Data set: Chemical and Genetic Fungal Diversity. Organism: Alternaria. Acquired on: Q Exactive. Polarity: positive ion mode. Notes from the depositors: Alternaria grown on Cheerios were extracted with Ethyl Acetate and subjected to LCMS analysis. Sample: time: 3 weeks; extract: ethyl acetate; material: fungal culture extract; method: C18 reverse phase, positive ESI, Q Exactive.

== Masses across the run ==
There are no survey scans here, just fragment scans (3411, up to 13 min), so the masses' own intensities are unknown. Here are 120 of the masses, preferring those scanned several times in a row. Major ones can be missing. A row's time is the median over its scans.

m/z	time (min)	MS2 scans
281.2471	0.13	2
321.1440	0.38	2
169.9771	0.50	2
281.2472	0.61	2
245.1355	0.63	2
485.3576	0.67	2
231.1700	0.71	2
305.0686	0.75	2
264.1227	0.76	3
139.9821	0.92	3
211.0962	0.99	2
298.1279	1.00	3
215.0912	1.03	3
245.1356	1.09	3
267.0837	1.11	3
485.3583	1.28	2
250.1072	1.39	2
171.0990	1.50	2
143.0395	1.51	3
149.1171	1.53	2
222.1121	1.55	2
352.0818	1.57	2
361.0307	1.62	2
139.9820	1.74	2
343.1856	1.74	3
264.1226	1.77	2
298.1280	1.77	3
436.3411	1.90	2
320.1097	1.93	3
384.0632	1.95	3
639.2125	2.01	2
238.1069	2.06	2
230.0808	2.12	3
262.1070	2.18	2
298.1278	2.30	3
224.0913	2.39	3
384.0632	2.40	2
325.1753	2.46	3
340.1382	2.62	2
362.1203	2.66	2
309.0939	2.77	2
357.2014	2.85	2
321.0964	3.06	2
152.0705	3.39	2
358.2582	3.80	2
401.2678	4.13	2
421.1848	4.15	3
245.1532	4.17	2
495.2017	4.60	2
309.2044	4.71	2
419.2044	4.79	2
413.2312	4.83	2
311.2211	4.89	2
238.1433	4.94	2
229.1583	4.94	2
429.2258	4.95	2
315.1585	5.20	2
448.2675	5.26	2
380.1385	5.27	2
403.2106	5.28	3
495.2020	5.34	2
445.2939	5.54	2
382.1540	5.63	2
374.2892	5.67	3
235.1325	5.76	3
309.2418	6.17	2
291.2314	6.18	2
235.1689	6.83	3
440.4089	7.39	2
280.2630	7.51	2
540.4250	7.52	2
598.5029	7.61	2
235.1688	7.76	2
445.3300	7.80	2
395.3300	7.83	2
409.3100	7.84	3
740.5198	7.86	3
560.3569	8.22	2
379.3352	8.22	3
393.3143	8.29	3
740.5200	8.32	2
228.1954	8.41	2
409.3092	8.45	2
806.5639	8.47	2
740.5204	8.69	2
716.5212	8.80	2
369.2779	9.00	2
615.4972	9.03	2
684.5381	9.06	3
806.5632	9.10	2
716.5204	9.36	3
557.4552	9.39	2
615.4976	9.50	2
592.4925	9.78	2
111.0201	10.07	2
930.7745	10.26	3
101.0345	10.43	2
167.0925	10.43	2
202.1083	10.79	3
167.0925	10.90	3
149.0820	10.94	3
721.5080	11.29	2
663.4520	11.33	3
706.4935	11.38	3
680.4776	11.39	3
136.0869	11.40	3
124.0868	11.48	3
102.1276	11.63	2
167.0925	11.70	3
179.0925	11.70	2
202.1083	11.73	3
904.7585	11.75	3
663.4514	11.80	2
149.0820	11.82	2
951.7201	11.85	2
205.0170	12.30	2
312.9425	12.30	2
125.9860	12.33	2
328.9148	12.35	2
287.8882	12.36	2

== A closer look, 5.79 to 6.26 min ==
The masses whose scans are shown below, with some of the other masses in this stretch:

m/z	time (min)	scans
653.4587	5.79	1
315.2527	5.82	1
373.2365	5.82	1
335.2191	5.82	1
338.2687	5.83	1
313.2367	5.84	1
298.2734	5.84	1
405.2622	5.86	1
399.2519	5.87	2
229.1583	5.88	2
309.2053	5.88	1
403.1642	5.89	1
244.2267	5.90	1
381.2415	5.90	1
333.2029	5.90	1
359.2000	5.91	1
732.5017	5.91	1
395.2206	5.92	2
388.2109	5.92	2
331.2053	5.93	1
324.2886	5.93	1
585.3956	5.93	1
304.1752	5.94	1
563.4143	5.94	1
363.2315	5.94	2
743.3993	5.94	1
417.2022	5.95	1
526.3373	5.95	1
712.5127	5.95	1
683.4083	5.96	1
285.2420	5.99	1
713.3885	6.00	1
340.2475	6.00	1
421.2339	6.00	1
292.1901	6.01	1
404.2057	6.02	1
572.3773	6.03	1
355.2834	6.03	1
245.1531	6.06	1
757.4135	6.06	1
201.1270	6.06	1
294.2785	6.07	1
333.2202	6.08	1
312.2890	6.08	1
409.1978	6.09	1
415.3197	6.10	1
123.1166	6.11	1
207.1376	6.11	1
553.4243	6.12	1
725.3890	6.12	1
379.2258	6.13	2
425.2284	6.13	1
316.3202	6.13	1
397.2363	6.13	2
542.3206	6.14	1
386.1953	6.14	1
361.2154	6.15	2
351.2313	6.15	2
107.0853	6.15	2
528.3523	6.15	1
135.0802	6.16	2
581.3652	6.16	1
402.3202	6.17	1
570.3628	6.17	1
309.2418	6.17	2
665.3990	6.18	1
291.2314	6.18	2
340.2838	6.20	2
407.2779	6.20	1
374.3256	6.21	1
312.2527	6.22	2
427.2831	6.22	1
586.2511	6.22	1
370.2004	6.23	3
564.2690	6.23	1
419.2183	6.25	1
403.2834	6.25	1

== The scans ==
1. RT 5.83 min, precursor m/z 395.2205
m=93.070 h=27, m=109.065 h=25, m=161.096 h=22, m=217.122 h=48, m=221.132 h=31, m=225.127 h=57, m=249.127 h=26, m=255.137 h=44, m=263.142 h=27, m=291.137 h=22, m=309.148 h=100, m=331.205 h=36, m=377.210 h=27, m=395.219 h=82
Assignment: Ion formula probably C25H31O4+. (p = 0.83).
Peaks: 93.070 C7H9+; 109.065 C7H9O+; 161.096 C11H13O+; 217.122 C14H17O2+; 221.132 C17H17+; 225.127 C16H17O+; 249.127 C18H17O+; 255.137 C17H19O2+; 263.142 C19H19O+; 291.137 C20H19O2+; 309.148 C20H21O3+ loss of C5H10O; 331.205 C24H27O+ loss of CH2O2 + H2O; 377.210 C25H29O3+ loss of H2O; 395.219 C25H31O4+ (precursor)

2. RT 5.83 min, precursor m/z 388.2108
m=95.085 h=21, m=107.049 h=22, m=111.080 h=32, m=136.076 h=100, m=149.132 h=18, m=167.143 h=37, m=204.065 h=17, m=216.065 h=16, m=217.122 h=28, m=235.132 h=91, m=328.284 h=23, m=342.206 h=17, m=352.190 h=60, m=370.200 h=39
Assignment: Composition C22H30NO5+; not identified further. (p = 1.00).
Peaks: 95.085 C7H11+; 107.049 C7H7O+; 111.080 C7H11O+; 136.076 C8H10NO+; 149.132 C11H17+; 167.143 C11H19O+; 204.065 C11H10NO3+; 216.065 C12H10NO3+; 217.122 C14H17O2+; 235.132 C14H19O3+; 342.206 C21H28NO3+ loss of CH2O2; 352.190 C22H26NO3+ loss of 2 H2O; 370.200 C22H28NO4+ loss of H2O

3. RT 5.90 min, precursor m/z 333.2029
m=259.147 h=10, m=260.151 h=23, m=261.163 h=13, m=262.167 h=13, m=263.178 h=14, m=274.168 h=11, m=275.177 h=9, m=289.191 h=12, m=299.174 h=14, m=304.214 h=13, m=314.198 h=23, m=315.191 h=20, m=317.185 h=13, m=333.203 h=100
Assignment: Ion formula probably C18H30NaO4+. A better scan would help confirm this.

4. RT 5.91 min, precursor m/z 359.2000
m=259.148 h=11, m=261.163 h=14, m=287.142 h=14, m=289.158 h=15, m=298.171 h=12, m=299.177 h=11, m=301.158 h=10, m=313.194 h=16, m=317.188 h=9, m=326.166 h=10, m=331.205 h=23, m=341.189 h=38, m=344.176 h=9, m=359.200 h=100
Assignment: Ion formula probably C25H27O2+. (p = 0.76).
Peaks: 259.148 C20H19+; 261.163 C20H21+ loss of C5H6O2; 287.142 C21H19O+ loss of C4H8O; 289.158 C21H21O+ loss of C4H6O; 298.171 C23H22+•; 301.158 C22H21O+ loss of C3H6O; 313.194 C24H25+ loss of CH2O2; 326.166 C24H22O+•; 331.205 C24H27O+ loss of CO; 341.189 C25H25O+ loss of H2O; 344.176 C24H24O2+•; 359.200 C25H27O2+ (precursor)

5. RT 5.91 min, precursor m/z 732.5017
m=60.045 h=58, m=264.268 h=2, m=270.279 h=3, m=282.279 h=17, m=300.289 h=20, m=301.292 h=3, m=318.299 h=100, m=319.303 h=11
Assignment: Formula candidates: C42H70NO9+ 0.22. Low-mass fragments fit 60.045 C2H6NO+.

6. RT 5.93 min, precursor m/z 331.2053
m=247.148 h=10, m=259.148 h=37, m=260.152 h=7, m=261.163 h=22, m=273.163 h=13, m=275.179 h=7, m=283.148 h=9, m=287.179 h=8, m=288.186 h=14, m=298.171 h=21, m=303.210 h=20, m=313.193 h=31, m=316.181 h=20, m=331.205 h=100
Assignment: Ion formula probably C24H27O+. (p = 0.63).
Peaks: 247.148 C19H19+ loss of C5H8O; 259.148 C20H19+ loss of C4H8O; 261.163 C20H21+ loss of C4H6O; 273.163 C21H21+ loss of C3H6O; 275.179 C21H23+ loss of C3H4O; 283.148 C22H19+; 287.179 C22H23+ loss of C2H4O; 288.186 C22H24+•; 298.171 C23H22+•; 303.210 C23H27+ loss of CO; 316.181 C23H24O+•; 331.205 C24H27O+ (precursor)

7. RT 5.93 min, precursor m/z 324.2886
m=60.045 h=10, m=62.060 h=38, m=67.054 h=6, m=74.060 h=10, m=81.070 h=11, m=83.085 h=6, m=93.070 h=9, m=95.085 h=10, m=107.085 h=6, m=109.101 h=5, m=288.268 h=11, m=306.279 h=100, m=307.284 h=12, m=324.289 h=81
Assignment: Composition C20H38NO2+; not identified further. (p = 1.00).
Peaks: 60.045 C2H6NO+; 62.060 C2H8NO+; 67.054 C5H7+; 74.060 C3H8NO+; 81.070 C6H9+; 83.085 C6H11+; 93.070 C7H9+; 95.085 C7H11+; 107.085 C8H11+; 109.101 C8H13+; 288.268 C20H34N+ loss of 2 H2O; 306.279 C20H36NO+ loss of H2O; 324.289 C20H38NO2+ (precursor)

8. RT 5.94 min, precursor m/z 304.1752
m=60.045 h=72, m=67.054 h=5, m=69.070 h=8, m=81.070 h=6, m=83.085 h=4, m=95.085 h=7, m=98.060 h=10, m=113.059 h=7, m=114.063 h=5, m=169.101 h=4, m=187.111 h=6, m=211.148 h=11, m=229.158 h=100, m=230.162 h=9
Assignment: Composition C14H26NO6+; not identified further. A better scan would help confirm this. Much of the strong signal is not assigned to this ion.

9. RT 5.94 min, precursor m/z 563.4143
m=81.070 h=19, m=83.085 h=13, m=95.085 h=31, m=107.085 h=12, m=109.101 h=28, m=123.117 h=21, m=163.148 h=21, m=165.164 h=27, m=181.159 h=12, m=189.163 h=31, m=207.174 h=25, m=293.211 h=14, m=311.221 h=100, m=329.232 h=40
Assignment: Ion formula probably C30H59O9+. Another ion of the same compound would help confirm this. (p = 0.54).
Peaks: 81.070 C6H9+; 83.085 C6H11+; 95.085 C7H11+; 107.085 C8H11+; 109.101 C8H13+; 123.117 C9H15+; 163.148 C12H19+; 165.164 C12H21+; 181.159 C12H21O+; 189.163 C14H21+; 207.174 C14H23O+; 293.211 C18H29O3+; 329.232 C18H33O5+

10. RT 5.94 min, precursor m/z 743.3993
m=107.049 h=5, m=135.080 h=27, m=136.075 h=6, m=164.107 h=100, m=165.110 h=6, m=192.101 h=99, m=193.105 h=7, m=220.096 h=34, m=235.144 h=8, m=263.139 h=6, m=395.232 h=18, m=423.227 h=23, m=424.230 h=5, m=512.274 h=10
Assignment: Ion formula probably C42H55N4O8+. (p = 0.78).
Peaks: 107.049 C7H7O+; 135.080 C9H11O+; 136.075 C8H10NO+; 164.107 C10H14NO+; 192.101 C11H14NO2+; 220.096 C12H14NO3+; 235.144 C13H19N2O2+; 263.139 C14H19N2O3+; 395.232 C24H31N2O3+; 423.227 C25H31N2O4+; 512.274 C28H38N3O6+

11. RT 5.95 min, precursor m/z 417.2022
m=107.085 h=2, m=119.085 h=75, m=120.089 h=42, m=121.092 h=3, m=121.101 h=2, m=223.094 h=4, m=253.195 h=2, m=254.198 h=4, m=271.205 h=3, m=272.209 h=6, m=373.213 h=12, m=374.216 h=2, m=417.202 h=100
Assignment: Ion formula probably C22H34KO5+. Another ion of the same compound would help confirm this. (p = 0.56).
Peaks: 119.085 C9H11+; 271.205 C19H27O+; 373.213 C21H34KO3+ loss of CO2; 417.202 C22H34KO5+ (precursor)

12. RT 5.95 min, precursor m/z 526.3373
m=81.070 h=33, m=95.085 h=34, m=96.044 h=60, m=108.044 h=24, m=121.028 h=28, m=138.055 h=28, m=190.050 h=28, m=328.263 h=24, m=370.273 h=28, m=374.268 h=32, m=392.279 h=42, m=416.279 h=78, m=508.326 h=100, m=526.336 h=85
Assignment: Composition C28H48NO8+; not identified further. (p = 0.91).
Peaks: 81.070 C6H9+; 95.085 C7H11+; 96.044 C5H6NO+; 108.044 C6H6NO+; 121.028 C7H5O2+; 138.055 C7H8NO2+; 190.050 C10H8NO3+; 328.263 C22H34NO+; 374.268 C23H36NO3+; 392.279 C23H38NO4+; 416.279 C25H38NO4+; 508.326 C28H46NO7+ loss of H2O; 526.336 C28H48NO8+ (precursor)

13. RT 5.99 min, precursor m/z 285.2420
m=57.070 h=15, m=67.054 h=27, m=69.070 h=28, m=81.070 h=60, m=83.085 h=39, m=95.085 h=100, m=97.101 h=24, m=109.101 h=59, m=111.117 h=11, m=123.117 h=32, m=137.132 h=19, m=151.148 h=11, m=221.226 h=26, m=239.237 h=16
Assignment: Level 3: related to FA 18:2;O, with -C (-12.0000 Da). Ion C17H33O3+, neutral C17H32O3. Treat the relationship as a lead only.
Peaks: 57.070 C4H9+; 67.054 C5H7+; 69.070 C5H9+; 81.070 C6H9+; 83.085 C6H11+; 95.085 C7H11+; 97.101 C7H13+; 109.101 C8H13+; 111.117 C8H15+; 123.117 C9H15+; 137.132 C10H17+; 151.148 C11H19+

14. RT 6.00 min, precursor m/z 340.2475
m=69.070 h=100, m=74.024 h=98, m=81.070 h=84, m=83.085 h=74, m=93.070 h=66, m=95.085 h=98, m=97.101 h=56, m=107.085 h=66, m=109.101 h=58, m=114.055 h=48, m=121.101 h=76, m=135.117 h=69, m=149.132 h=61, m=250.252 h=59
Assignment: Composition C19H34NO4+; not identified further. (p = 0.98).
Peaks: 69.070 C5H9+; 74.024 C2H4NO2+; 81.070 C6H9+; 83.085 C6H11+; 93.070 C7H9+; 95.085 C7H11+; 97.101 C7H13+; 107.085 C8H11+; 109.101 C8H13+; 114.055 C5H8NO2+; 135.117 C10H15+; 149.132 C11H17+; 250.252 C17H32N+ loss of C2H2O4

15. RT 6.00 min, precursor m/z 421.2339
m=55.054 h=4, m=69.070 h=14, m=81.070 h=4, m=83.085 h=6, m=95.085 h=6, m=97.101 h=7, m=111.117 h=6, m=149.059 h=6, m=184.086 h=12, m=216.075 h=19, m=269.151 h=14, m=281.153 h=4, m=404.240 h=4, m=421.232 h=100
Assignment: Ion C25H34NaO4+, likely [M+Na]+ of C25H34O4; structure open. A better scan would help confirm this. (p = 0.87).
Peaks: 55.054 C4H7+; 69.070 C5H9+; 81.070 C6H9+; 83.085 C6H11+; 95.085 C7H11+; 97.101 C7H13+; 111.117 C8H15+; 149.059 C9H9O2+; 184.086 C11H13NaO+•; 216.075 C11H13NaO3+•; 269.151 C16H22NaO2+; 281.153 C19H21O2+; 421.232 C25H34NaO4+ (precursor)

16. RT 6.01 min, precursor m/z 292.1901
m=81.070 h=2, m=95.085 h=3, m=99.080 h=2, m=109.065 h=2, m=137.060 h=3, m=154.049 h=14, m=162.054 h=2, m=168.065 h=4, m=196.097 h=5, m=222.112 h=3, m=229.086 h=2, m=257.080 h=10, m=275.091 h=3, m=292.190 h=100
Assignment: Ion C17H26NO3+, likely [M+H]+ of C17H25NO3; structure open. (p = 0.89).
Peaks: 81.070 C6H9+; 95.085 C7H11+; 99.080 C6H11O+; 109.065 C7H9O+; 137.060 C8H9O2+; 154.049 C7H8NO3+; 162.054 C9H8NO2+; 168.065 C8H10NO3+; 196.097 C10H14NO3+ loss of C7H12; 222.112 C12H16NO3+ loss of C5H10; 292.190 C17H26NO3+ (precursor)

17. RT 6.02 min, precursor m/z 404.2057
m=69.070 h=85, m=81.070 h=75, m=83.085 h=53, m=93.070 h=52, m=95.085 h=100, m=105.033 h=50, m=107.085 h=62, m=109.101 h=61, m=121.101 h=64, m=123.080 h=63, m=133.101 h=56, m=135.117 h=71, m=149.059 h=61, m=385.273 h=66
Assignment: Composition C22H30NO6+; not identified further. (p = 0.96).
Peaks: 69.070 C5H9+; 81.070 C6H9+; 83.085 C6H11+; 93.070 C7H9+; 95.085 C7H11+; 105.033 C7H5O+; 107.085 C8H11+; 109.101 C8H13+; 123.080 C8H11O+; 133.101 C10H13+; 135.117 C10H15+; 149.059 C9H9O2+

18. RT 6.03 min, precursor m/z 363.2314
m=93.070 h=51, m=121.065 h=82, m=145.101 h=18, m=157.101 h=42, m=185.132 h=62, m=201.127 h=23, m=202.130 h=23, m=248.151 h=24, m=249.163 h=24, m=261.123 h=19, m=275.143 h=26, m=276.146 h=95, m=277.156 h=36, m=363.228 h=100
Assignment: Low-mass fragments fit 157.101 C12H13+, 145.101 C11H13+, 121.065 C8H9O+, 93.070 C7H9+.

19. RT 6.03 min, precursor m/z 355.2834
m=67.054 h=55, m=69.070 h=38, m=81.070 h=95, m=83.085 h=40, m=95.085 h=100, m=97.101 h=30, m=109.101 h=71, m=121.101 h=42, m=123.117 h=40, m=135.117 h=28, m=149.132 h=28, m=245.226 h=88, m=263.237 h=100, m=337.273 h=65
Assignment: Composition C21H39O4+; not identified further. (p = 1.00).
Peaks: 67.054 C5H7+; 69.070 C5H9+; 81.070 C6H9+; 83.085 C6H11+; 95.085 C7H11+; 97.101 C7H13+; 109.101 C8H13+; 123.117 C9H15+; 135.117 C10H15+; 149.132 C11H17+; 245.226 C18H29+; 263.237 C18H31O+ loss of C3H8O3; 337.273 C21H37O3+ loss of H2O

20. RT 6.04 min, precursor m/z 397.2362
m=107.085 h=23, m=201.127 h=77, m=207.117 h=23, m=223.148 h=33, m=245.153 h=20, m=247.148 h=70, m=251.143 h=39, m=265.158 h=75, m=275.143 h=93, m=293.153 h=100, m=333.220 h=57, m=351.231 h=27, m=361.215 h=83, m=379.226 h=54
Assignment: Composition C25H33O4+; not identified further. (p = 0.99).
Peaks: 107.085 C8H11+; 201.127 C14H17O+; 207.117 C16H15+; 223.148 C17H19+; 245.153 C16H21O2+; 247.148 C19H19+; 251.143 C18H19O+; 265.158 C19H21O+; 293.153 C20H21O2+; 333.220 C24H29O+ loss of CH2O2 + H2O; 351.231 C24H31O2+ loss of CH2O2; 361.215 C25H29O2+ loss of 2 H2O; 379.226 C25H31O3+ loss of H2O

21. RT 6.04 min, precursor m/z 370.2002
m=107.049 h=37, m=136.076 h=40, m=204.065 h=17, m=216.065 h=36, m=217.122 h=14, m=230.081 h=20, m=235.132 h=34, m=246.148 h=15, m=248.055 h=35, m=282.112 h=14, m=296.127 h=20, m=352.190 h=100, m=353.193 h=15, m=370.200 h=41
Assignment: Composition C22H28NO4+; not identified further. (p = 1.00).
Peaks: 107.049 C7H7O+; 136.076 C8H10NO+; 204.065 C11H10NO3+; 216.065 C12H10NO3+; 217.122 C14H17O2+; 230.081 C13H12NO3+; 235.132 C14H19O3+; 246.148 C15H20NO2+; 282.112 C17H16NO3+ loss of C5H12O; 296.127 C18H18NO3+ loss of C4H10O; 352.190 C22H26NO3+ loss of H2O; 370.200 C22H28NO4+ (precursor)

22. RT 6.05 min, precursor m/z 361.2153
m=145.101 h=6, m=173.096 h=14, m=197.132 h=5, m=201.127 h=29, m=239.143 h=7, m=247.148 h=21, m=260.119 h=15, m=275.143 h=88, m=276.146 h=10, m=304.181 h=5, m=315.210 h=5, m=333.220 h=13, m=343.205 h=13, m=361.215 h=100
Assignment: Composition C25H29O2+; not identified further. (p = 0.96).
Peaks: 145.101 C11H13+; 173.096 C12H13O+; 197.132 C15H17+; 201.127 C14H17O+; 239.143 C17H19O+; 247.148 C19H19+; 260.119 C19H16O+•; 275.143 C20H19O+ loss of C5H10O; 315.210 C24H27+ loss of CH2O2; 333.220 C24H29O+ loss of CO; 343.205 C25H27O+ loss of H2O; 361.215 C25H29O2+ (precursor)

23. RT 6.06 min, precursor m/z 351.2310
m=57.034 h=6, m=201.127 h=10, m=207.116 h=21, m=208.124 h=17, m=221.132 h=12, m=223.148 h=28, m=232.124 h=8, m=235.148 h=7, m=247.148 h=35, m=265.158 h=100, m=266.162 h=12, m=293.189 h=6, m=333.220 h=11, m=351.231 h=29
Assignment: Composition C24H31O2+; not identified further. (p = 0.99).
Peaks: 57.034 C3H5O+; 201.127 C14H17O+; 207.116 C16H15+; 208.124 C16H16+•; 221.132 C17H17+; 223.148 C17H19+; 235.148 C18H19+; 247.148 C19H19+; 265.158 C19H21O+ loss of C5H10O; 293.189 C21H25O+ loss of C3H6O; 333.220 C24H29O+ loss of H2O; 351.231 C24H31O2+ (precursor)

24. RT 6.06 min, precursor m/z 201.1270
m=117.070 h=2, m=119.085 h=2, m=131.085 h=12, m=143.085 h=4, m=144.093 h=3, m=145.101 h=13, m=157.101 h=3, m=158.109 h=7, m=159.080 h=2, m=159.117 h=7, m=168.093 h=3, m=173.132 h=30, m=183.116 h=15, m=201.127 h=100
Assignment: Composition C14H17O+; not identified further. (p = 1.00).
Peaks: 117.070 C9H9+ loss of C5H8O; 119.085 C9H11+ loss of C5H6O; 131.085 C10H11+ loss of C4H6O; 143.085 C11H11+ loss of C3H6O; 145.101 C11H13+ loss of C3H4O; 157.101 C12H13+ loss of C2H4O; 158.109 C12H14+•; 159.080 C11H11O+ loss of C3H6; 159.117 C12H15+ loss of C2H2O; 168.093 C13H12+•; 173.132 C13H17+ loss of CO; 183.116 C14H15+ loss of H2O; 201.127 C14H17O+ (precursor)

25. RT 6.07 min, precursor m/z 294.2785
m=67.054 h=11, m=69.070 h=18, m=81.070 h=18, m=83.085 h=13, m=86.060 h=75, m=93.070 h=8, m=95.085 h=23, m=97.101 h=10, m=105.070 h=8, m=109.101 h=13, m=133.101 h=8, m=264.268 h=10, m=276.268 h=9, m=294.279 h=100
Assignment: Composition C19H36NO+; not identified further. (p = 0.99).
Peaks: 67.054 C5H7+; 69.070 C5H9+; 81.070 C6H9+; 83.085 C6H11+; 86.060 C4H8NO+; 93.070 C7H9+; 95.085 C7H11+; 97.101 C7H13+; 105.070 C8H9+; 109.101 C8H13+; 133.101 C10H13+; 264.268 C18H34N+ loss of CH2O; 276.268 C19H34N+ loss of H2O; 294.279 C19H36NO+ (precursor)

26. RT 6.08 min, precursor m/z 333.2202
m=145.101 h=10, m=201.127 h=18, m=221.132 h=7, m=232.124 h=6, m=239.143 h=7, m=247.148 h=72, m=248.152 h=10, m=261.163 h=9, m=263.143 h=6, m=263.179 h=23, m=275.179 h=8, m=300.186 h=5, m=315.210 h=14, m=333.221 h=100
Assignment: Ion formula probably C24H29O+. (p = 0.63).
Peaks: 145.101 C11H13+; 201.127 C14H17O+; 221.132 C17H17+; 239.143 C17H19O+ loss of C7H10; 247.148 C19H19+ loss of C5H10O; 261.163 C20H21+ loss of C4H8O; 263.143 C19H19O+ loss of C5H10; 263.179 C20H23+ loss of C4H6O; 275.179 C21H23+ loss of C3H6O; 315.210 C24H27+ loss of H2O; 333.221 C24H29O+ (precursor)

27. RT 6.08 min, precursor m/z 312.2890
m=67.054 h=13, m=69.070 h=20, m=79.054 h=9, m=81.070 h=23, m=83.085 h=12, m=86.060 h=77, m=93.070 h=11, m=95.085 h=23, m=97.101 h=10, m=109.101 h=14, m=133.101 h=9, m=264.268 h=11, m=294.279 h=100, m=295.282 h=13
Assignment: Tentatively the lipid SPB 19:2;O2 (C19H37NO2, [M+H]+). (p = 0.88).
Peaks: 67.054 C5H7+; 69.070 C5H9+; 79.054 C6H7+; 81.070 C6H9+; 83.085 C6H11+; 86.060 C4H8NO+; 93.070 C7H9+; 95.085 C7H11+; 97.101 C7H13+; 109.101 C8H13+; 133.101 C10H13+; 264.268 C18H34N+ loss of CH4O2; 294.279 C19H36NO+ loss of H2O

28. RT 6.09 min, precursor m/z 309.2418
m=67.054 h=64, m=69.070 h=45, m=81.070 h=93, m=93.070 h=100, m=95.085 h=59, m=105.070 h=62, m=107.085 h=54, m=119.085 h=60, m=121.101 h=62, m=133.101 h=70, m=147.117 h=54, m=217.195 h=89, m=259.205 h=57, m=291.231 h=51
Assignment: Composition C19H33O3+; not identified further. (p = 1.00).
Peaks: 67.054 C5H7+; 69.070 C5H9+; 81.070 C6H9+; 93.070 C7H9+; 95.085 C7H11+; 105.070 C8H9+; 107.085 C8H11+; 119.085 C9H11+; 133.101 C10H13+; 147.117 C11H15+; 217.195 C16H25+ loss of C3H8O3; 259.205 C18H27O+; 291.231 C19H31O2+ loss of H2O

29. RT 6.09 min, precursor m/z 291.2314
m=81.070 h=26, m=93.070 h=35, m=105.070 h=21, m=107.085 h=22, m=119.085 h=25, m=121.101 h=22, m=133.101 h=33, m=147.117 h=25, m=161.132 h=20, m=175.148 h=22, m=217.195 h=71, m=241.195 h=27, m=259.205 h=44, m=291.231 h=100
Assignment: Composition C19H31O2+; not identified further. (p = 1.00).
Peaks: 81.070 C6H9+; 93.070 C7H9+; 105.070 C8H9+; 107.085 C8H11+; 119.085 C9H11+; 133.101 C10H13+; 147.117 C11H15+; 161.132 C12H17+; 175.148 C13H19+; 217.195 C16H25+ loss of C3H6O2; 241.195 C18H25+; 259.205 C18H27O+ loss of CH4O; 291.231 C19H31O2+ (precursor)

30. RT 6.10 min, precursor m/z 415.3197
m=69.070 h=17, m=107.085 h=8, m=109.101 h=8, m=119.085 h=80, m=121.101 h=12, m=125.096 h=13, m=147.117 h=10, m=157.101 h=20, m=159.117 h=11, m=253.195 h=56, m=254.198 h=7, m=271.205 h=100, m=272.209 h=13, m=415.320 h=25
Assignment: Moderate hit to diosgenin, CC1CCC2(OC1)OC1CC3C4CC=C5CC(O)CCC5(C)C4CCC3(C)C1C2C; C27H42O3 as [M+H]+. The formula is firmer than the structure. (Lipids and lipid-like molecules > Prenol lipids).
Peaks: 107.085 C8H11+; 109.101 C8H13+; 119.085 C9H11+; 147.117 C11H15+; 157.101 C12H13+; 159.117 C12H15+; 253.195 C19H25+; 271.205 C19H27O+; 415.320 C27H43O3+ (precursor)

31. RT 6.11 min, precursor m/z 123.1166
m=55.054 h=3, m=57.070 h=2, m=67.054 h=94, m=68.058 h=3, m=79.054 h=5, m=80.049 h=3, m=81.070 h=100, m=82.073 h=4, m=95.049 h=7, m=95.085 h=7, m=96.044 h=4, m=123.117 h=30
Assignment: Composition C9H15+; not identified further. (p = 1.00).
Peaks: 67.054 C5H7+ loss of C4H8; 79.054 C6H7+ loss of C3H8; 81.070 C6H9+ loss of C3H6; 95.085 C7H11+ loss of C2H4; 123.117 C9H15+ (precursor)

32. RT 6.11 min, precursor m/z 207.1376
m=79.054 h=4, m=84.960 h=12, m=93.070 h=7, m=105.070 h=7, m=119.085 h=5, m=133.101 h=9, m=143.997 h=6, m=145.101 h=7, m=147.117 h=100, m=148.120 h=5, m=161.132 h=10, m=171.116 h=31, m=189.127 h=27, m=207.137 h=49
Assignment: Composition C13H19O2+; not identified further. (p = 1.00).
Peaks: 79.054 C6H7+; 93.070 C7H9+; 105.070 C8H9+; 119.085 C9H11+ loss of C4H8O2; 133.101 C10H13+ loss of C3H6O2; 145.101 C11H13+ loss of C2H6O2; 147.117 C11H15+ loss of C2H4O2; 161.132 C12H17+ loss of CH2O2; 171.116 C13H15+ loss of 2 H2O; 189.127 C13H17O+ loss of H2O; 207.137 C13H19O2+ (precursor)

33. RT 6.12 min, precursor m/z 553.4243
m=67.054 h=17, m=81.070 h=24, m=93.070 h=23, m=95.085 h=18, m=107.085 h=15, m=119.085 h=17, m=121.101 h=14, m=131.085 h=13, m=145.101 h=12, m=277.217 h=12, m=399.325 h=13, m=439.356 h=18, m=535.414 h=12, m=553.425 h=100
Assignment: Composition C36H57O4+; not identified further. (p = 0.98).
Peaks: 67.054 C5H7+; 81.070 C6H9+; 93.070 C7H9+; 95.085 C7H11+; 107.085 C8H11+; 119.085 C9H11+; 131.085 C10H11+; 145.101 C11H13+; 277.217 C18H29O2+; 399.325 C27H43O2+; 439.356 C30H47O2+; 535.414 C36H55O3+ loss of H2O; 553.425 C36H57O4+ (precursor)

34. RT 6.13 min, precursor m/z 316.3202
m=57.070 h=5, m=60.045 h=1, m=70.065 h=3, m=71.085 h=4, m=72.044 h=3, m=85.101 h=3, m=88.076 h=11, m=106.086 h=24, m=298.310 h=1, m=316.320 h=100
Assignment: Composition C19H42NO2+; not identified further. (p = 1.00).
Peaks: 57.070 C4H9+; 71.085 C5H11+; 85.101 C6H13+; 316.320 C19H42NO2+ (precursor)

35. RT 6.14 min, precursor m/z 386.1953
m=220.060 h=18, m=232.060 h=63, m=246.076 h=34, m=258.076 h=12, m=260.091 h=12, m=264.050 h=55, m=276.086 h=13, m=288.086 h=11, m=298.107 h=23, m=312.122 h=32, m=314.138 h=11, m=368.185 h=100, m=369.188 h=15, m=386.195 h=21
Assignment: Ion C22H28NO5+, likely [M+H]+ of C22H27NO5; structure open. (p = 0.97).
Peaks: 220.060 C11H10NO4+; 232.060 C12H10NO4+; 246.076 C13H12NO4+; 258.076 C14H12NO4+; 260.091 C14H14NO4+; 276.086 C14H14NO5+; 288.086 C15H14NO5+ loss of C7H14; 298.107 C17H16NO4+ loss of C5H12O; 312.122 C18H18NO4+ loss of C4H10O; 314.138 C18H20NO4+ loss of C4H8O; 368.185 C22H26NO4+ loss of H2O; 386.195 C22H28NO5+ (precursor)
Possible structures for C22H27NO5 [M+H]+ (probability): CC=C(C)CC(C)CC(C)C(=O)c1c(O)c(-c2ccc(O)cc2)cn(O)c1=O (in silico) (0.10); none of these (0.90)

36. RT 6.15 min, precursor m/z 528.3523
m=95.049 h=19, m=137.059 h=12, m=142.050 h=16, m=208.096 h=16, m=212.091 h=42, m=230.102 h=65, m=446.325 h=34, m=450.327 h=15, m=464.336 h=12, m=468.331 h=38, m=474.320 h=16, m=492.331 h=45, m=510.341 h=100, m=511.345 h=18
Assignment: Composition C28H50NO8+; not identified further. (p = 0.99).
Peaks: 95.049 C6H7O+; 137.059 C8H9O2+; 142.050 C6H8NO3+; 208.096 C11H14NO3+; 212.091 C10H14NO4+; 230.102 C10H16NO5+; 446.325 C27H44NO4+; 464.336 C27H46NO5+ loss of CH2O2 + H2O; 468.331 C26H46NO6+ loss of C2H4O2; 474.320 C28H44NO5+ loss of 3 H2O; 492.331 C28H46NO6+ loss of 2 H2O; 510.341 C28H48NO7+ loss of H2O

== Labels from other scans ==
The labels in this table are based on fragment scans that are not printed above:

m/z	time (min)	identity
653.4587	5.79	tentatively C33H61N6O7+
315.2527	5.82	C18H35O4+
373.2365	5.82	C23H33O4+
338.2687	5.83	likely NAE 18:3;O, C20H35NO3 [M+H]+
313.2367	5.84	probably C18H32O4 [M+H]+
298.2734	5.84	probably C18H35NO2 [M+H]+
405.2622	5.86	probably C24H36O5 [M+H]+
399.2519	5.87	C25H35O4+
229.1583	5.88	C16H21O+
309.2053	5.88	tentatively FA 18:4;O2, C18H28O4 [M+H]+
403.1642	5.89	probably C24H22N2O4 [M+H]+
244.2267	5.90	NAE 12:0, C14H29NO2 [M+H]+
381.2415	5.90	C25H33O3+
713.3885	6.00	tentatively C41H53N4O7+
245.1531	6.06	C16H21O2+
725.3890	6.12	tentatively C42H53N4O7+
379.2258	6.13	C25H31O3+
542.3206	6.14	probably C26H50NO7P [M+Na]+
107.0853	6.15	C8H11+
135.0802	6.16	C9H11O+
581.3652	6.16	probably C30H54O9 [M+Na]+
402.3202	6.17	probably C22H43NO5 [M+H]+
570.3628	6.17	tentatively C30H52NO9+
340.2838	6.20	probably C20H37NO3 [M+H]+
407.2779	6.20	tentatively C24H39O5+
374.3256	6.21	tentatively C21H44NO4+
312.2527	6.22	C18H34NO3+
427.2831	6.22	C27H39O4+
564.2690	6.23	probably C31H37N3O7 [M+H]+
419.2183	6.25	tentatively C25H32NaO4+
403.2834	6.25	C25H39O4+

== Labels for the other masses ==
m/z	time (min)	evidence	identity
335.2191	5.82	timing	probably [M+Na]+ of the molecule that gives 313.2367 (C18H32O4)
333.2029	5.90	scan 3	tentatively C18H30NaO4+
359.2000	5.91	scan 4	tentatively C25H27O2+
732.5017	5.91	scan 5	unknown
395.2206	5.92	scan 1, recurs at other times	tentatively C25H31O4+ (perhaps background, or a peak's tail)
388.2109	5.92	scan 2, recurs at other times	C22H30NO5+ (perhaps background, or a peak's tail)
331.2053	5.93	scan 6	tentatively C24H27O+
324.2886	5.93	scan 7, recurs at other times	C20H38NO2+ (perhaps background, or a peak's tail)
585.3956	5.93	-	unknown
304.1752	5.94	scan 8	probably C14H26NO6+ (the spectrum may be mixed)
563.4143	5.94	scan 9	tentatively C30H59O9+
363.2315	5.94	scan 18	unknown
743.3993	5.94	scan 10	tentatively C42H55N4O8+
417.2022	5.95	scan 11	tentatively C22H34KO5+
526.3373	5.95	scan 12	C28H48NO8+
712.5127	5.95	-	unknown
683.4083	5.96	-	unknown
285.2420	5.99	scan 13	C17H33O3+
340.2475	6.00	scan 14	C19H34NO4+
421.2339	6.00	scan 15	probably C25H34O4 [M+Na]+
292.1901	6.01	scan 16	probably C17H25NO3 [M+H]+
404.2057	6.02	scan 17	C22H30NO6+
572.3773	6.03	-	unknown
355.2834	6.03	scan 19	C21H39O4+
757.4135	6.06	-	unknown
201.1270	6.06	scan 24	C14H17O+
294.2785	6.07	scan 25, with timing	probably [M+H-H2O]+ of the molecule that gives 312.2890 (tentatively SPB 19:2;O2)
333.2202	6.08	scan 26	tentatively C24H29O+
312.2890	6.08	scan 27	tentatively SPB 19:2;O2, C19H37NO2 [M+H]+
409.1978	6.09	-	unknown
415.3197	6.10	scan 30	tentatively diosgenin or an isomer, C27H42O3 [M+H]+
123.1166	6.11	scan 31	C9H15+
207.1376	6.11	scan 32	C13H19O2+
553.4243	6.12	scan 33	C36H57O4+
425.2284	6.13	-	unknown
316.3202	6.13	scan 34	C19H42NO2+
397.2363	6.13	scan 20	C25H33O4+
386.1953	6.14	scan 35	probably C22H27NO5 [M+H]+
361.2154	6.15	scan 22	C25H29O2+
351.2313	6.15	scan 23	C24H31O2+
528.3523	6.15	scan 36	C28H50NO8+
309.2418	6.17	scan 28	C19H33O3+
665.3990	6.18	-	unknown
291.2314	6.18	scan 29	C19H31O2+
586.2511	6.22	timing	probably [M+Na]+ of the molecule that gives 564.2690 (C31H37N3O7)
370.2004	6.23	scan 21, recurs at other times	C22H28NO4+ (perhaps background, or a peak's tail)

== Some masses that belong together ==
- At 5.84 min, 2 masses probably come from one molecule, C18H32O4: 313.2367 [M+H]+ and 335.2191 [M+Na]+.
- At 6.08 min, 2 masses probably come from one molecule, tentatively SPB 19:2;O2 (C19H37NO2): 312.2890 [M+H]+ and 294.2785 [M+H-H2O]+.
- At 6.23 min, 2 masses probably come from one molecule, C31H37N3O7: 564.2690 [M+H]+ and 586.2511 [M+Na]+.